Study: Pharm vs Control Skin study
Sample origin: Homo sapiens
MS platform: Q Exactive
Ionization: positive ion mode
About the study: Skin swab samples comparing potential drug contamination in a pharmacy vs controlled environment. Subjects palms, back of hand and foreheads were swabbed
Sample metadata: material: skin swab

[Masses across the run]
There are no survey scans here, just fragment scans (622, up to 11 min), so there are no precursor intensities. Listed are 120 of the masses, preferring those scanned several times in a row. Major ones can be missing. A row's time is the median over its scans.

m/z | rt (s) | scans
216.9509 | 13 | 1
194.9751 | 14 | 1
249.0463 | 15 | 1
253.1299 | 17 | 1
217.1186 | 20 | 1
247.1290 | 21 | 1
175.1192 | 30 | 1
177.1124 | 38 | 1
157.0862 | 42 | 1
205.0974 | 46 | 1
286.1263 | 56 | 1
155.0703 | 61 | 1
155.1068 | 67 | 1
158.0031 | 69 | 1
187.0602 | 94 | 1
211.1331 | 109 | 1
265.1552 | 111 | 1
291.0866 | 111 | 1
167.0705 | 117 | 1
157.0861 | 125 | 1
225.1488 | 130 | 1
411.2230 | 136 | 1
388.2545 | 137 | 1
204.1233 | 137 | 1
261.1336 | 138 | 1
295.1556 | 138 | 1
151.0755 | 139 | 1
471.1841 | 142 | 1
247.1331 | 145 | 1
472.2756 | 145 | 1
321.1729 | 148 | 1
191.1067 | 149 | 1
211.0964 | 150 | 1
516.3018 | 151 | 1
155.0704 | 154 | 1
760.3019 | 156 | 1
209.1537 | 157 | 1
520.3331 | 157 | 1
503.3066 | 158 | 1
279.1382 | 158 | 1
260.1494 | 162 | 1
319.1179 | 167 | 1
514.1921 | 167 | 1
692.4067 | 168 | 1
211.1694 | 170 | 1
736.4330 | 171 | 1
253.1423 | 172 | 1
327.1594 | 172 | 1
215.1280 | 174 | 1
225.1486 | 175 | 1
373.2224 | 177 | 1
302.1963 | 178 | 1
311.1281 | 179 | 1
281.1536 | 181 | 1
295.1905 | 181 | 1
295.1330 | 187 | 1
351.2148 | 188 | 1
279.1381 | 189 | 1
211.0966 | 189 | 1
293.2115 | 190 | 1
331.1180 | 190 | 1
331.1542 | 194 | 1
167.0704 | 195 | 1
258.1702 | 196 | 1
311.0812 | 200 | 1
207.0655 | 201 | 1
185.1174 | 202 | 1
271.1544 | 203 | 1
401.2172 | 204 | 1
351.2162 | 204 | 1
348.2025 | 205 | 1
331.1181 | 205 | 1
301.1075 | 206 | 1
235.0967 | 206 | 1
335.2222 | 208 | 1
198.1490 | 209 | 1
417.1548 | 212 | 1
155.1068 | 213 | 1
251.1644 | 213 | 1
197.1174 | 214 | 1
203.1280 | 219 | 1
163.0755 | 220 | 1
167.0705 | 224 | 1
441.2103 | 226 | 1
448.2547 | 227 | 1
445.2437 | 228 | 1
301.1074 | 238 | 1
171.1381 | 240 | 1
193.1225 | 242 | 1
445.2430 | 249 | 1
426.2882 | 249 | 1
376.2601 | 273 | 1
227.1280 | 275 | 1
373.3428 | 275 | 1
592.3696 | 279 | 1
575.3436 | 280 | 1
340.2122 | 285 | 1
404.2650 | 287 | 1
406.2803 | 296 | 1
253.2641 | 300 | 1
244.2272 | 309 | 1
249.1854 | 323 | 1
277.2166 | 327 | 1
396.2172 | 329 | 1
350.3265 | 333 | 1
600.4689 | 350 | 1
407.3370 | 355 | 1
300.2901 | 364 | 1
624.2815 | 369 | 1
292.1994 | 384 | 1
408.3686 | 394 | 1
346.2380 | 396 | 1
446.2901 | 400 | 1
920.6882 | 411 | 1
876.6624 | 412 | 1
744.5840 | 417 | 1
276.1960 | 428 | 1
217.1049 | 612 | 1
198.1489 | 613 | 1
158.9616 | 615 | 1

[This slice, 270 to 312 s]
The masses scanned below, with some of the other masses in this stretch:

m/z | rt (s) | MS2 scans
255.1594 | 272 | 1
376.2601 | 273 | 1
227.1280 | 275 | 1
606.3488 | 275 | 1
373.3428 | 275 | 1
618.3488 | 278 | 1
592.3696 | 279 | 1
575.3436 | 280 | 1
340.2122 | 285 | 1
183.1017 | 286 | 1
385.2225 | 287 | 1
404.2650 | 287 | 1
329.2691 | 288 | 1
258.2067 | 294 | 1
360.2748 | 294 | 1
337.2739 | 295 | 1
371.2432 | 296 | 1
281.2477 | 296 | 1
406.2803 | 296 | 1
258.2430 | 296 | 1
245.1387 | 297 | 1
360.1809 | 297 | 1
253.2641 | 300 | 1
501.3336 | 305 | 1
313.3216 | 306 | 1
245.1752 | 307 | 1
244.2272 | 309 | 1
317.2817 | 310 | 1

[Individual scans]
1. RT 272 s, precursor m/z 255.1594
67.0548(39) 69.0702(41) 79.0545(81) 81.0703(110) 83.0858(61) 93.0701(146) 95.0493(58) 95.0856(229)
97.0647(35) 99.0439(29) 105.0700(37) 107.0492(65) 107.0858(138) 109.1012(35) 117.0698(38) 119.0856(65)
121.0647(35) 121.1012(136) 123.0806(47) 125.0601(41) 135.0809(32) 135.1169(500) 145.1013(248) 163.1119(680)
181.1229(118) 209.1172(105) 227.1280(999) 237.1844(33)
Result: Assigned product ions: 227.1280 C12H19O4+, 163.1119 C11H15O+, 135.1169 C10H15+. C14H23O4+; most likely C14H22O4 as [M+H]+. No structure assigned. (p = 0.98)

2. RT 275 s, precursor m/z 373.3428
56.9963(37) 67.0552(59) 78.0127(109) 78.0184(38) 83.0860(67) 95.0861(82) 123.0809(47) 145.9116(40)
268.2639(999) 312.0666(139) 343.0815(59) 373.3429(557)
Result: C21H45N2O3+; most likely C21H44N2O3 as [M+H]+. No structure assigned. (p = 0.82)

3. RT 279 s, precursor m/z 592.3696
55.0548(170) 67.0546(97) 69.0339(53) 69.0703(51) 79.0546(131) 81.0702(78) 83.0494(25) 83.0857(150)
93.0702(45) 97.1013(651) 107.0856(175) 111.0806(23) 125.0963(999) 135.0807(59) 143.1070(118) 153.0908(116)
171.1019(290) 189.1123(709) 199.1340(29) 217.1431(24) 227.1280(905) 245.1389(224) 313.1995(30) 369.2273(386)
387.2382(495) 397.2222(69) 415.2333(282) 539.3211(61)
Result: Fragments: 227.1280 C12H19O4+, 125.0963 C8H13O+. C29H54NO11+; most likely C29H50O11 as [M+NH4]+. No structure assigned. (p = 0.99)

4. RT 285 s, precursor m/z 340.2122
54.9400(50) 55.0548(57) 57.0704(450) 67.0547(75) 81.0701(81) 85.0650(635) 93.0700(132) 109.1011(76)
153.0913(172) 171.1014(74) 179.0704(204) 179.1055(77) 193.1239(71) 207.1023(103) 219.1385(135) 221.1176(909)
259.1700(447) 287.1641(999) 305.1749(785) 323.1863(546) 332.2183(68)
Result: C18H30NO5+; most likely C18H26O5 as [M+NH4]+. No structure assigned. (p = 0.99)

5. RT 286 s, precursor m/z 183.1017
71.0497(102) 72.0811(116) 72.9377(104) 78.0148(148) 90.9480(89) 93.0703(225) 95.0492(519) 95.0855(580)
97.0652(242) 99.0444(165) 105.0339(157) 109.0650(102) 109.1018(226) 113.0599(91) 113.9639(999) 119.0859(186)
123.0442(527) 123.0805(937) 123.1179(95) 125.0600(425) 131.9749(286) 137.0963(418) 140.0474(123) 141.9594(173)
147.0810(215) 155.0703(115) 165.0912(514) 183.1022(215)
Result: Fragments: 123.0805 C8H11O+, 95.0855 C7H11+. C10H15O3+; most likely C10H14O3 as [M+H]+. No structure assigned. (p = 0.77)

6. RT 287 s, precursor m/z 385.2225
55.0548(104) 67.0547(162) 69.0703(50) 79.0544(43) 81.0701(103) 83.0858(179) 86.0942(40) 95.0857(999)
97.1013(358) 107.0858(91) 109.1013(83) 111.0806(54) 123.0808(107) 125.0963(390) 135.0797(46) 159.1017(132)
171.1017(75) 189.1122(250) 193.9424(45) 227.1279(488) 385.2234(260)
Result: Formula candidates: C20H33O7+ 0.87. Fragments with one fitting formula: 125.0963 C8H13O+, 97.1013 C7H13+, 95.0857 C7H11+, 83.0858 C6H11+, 67.0547 C5H7+.

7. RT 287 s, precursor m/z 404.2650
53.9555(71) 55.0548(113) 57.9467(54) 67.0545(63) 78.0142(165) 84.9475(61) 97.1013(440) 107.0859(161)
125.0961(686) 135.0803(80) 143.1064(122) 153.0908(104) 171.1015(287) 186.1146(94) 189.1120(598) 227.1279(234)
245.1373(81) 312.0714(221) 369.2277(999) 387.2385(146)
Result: C20H38NO7+; most likely C20H34O7 as [M+NH4]+. No structure assigned. (p = 0.91)

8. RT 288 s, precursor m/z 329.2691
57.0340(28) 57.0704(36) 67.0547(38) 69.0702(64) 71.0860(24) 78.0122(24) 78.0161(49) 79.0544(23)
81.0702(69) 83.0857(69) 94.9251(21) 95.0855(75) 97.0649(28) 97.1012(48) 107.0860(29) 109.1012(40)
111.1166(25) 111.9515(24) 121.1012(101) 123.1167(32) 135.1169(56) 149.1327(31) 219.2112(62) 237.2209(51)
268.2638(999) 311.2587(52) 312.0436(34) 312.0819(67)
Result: Ion formula C19H37O4+; adduct and structure open. Much of the strong signal is not assigned to this ion.

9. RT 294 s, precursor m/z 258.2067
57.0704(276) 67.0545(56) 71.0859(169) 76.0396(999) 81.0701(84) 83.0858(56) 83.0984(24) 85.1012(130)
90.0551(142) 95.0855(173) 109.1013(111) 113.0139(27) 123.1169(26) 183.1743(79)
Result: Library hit: N-Lauroylglycine; C14H27NO3; [M+H]+; CCCCCCCCCCCC(=O)NCC(=O)O. Chain, branch and double-bond positions are not determined.

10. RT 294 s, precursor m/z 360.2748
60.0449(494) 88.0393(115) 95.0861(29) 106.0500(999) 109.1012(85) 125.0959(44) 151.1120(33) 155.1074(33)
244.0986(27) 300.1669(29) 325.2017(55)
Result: Fragment formulas: 106.0500 C3H8NO3+, 88.0393 C3H6NO2+, 60.0449 C2H6NO+. C19H38NO5+; most likely C19H37NO5 as [M+H]+. No structure assigned. (p = 0.99).
Chance of each structure for C19H37NO5 [M+H]+:
O=C(CCCCCCCCCCCCCCCO)NC(CO)C(=O)O (in silico) 0.10
3-hydroxyhexadecanoyl serine, CCCCCCCCCCCCCC(O)CC(=O)NC(CO)C(=O)O (in silico) 0.04
other 0.86

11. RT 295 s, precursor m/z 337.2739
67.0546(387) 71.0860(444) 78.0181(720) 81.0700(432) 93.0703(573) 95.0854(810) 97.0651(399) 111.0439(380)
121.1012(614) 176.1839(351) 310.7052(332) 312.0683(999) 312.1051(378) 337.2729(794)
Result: Peaks explained: 121.1012 C9H13+, 95.0854 C7H11+, 93.0703 C7H9+, 71.0860 C5H11+. Ion formula probably C21H37O3+. (p = 0.70)

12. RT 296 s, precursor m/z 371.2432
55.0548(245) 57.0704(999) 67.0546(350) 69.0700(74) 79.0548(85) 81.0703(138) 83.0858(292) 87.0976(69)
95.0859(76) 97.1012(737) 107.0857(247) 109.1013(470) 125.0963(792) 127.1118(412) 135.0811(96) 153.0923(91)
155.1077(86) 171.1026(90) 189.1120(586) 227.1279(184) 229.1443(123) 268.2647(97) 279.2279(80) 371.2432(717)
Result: Ion formula probably C20H35O6+. (p = 0.88)

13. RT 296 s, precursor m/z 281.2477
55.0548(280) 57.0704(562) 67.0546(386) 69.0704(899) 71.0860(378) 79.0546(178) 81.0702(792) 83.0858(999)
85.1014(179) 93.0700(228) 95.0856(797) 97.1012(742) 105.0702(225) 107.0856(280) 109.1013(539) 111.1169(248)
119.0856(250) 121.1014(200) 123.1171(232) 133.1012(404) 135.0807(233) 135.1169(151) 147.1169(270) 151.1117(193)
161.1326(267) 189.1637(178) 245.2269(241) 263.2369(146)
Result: Fragments: 83.0858 C6H11+, 69.0704 C5H9+. Ion formula C18H33O2+; adduct and structure open. (p = 1.00)

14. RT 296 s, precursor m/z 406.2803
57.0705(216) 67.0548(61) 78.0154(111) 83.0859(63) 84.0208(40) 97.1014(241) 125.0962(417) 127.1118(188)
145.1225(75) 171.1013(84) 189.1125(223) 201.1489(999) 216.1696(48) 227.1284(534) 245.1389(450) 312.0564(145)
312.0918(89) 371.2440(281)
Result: Assigned ions: 245.1389 C12H21O5+, 201.1489 C11H21O3+, 125.0962 C8H13O+. Ion formula probably C20H40NO7+.

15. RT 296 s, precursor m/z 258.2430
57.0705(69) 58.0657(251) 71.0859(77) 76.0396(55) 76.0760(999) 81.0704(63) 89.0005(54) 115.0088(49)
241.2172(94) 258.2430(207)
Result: C15H32NO2+; most likely C15H31NO2 as [M+H]+. No structure assigned. (p = 0.96)

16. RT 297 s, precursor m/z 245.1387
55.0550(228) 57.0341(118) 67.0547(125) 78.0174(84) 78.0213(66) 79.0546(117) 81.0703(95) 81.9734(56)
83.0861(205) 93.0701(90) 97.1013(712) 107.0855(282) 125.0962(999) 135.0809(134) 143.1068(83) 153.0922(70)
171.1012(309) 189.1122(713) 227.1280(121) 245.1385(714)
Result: Peaks explained: 189.1122 C9H17O4+, 125.0962 C8H13O+. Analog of Diethyl 2-methyl-3-oxosuccinate (CCOC(=O)C(=O)C(C)C(=O)OCC); mass difference +42.0470, +C3H6. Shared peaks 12, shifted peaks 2. That gives C12H20O5 ([M+H]+). The link is tentative.

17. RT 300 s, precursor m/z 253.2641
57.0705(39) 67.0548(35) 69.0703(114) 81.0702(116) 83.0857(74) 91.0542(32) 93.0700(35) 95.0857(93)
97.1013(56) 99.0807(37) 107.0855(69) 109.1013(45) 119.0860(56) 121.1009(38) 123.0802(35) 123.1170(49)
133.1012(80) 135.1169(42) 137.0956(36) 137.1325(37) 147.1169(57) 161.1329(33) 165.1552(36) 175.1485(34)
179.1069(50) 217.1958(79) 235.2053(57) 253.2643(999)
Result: Formula candidates: C16H33N2+ 0.46. Fragments with one fitting formula: 97.1013 C7H13+, 95.0857 C7H11+, 83.0857 C6H11+, 81.0702 C6H9+, 69.0703 C5H9+.

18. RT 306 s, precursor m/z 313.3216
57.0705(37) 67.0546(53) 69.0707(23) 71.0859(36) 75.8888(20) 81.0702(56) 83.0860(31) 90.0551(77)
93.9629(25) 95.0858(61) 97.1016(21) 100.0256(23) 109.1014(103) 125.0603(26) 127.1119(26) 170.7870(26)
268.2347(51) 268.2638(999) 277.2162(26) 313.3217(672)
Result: Fragments: 268.2638 C17H34NO+, 109.1014 C8H13+. Tentatively N-[3-(dimethylamino)propyl]tetradecanamide, CCCCCCCCCCCCCC(=O)NCCCN(C)C or a related isomer (C19H40N2O, [M+H]+). (p = 0.66)

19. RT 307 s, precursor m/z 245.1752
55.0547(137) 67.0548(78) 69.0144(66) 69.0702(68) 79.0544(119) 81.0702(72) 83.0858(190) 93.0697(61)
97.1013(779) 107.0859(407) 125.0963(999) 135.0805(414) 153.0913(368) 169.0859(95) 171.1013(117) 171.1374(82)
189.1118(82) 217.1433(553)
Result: [M+H]+, C13H24O4, CCOC(=O)CCCCCCCC(=O)OCC, Diethyl azelate [level 2]

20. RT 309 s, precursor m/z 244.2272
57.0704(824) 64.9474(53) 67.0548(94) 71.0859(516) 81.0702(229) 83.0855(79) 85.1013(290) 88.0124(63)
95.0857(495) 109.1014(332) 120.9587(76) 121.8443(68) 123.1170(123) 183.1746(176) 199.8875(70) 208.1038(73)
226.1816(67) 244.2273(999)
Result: Ion formula C14H30NO2+; adduct and structure open. (p = 1.00)

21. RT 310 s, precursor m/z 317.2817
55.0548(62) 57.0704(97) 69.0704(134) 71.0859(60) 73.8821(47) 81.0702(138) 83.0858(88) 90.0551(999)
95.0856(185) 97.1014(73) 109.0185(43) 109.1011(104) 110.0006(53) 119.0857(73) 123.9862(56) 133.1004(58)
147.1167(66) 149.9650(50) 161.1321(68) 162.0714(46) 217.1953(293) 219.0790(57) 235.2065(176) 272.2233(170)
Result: Losses from the precursor: C2H7N to 272.2233. Fragments with one fitting formula: 109.1011 C8H13+, 95.0856 C7H11+, 90.0551 C3H8NO2+, 81.0702 C6H9+, 69.0704 C5H9+.

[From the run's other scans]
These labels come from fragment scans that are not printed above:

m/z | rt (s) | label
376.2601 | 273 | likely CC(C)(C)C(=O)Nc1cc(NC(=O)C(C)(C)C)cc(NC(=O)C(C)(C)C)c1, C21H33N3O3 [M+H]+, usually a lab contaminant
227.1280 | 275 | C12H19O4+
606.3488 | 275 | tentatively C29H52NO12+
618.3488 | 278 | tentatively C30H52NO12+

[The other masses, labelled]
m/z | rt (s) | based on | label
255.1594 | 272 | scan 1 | probably C14H22O4 [M+H]+
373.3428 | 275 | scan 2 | probably C21H44N2O3 [M+H]+
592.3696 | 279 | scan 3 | probably C29H50O11 [M+NH4]+
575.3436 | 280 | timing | probably [M+H]+ of the molecule that gives 592.3696 (C29H50O11)
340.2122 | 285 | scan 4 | probably C18H26O5 [M+NH4]+
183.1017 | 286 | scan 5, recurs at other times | probably C10H14O3 [M+H]+ (perhaps background, or a peak's tail)
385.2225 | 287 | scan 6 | unassigned
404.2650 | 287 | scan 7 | probably C20H34O7 [M+NH4]+
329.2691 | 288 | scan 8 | probably C19H37O4+ (the spectrum may be mixed)
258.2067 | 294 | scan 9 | putatively N-Lauroylglycine or an isomer, C14H27NO3 [M+H]+
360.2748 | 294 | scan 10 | probably C19H37NO5 [M+H]+
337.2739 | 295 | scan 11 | tentatively C21H37O3+
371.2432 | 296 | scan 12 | tentatively C20H35O6+
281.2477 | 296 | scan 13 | C18H33O2+
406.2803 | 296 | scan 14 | tentatively C20H40NO7+
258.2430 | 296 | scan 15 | probably C15H31NO2 [M+H]+
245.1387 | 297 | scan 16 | probably C12H20O5 [M+H]+
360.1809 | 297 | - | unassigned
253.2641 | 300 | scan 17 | unassigned
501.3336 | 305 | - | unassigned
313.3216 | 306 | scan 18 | tentatively N-[3-(dimethylamino)propyl]tetradecanamide or an isomer, C19H40N2O [M+H]+, usually a lab contaminant
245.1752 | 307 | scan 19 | putatively Diethyl azelate, C13H24O4 [M+H]+, usually a lab contaminant
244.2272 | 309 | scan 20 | C14H30NO2+
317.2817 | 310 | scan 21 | unassigned

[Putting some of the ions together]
- At 279 s, 2 masses probably come from one molecule, C29H50O11: 592.3696 [M+NH4]+ and 575.3436 [M+H]+.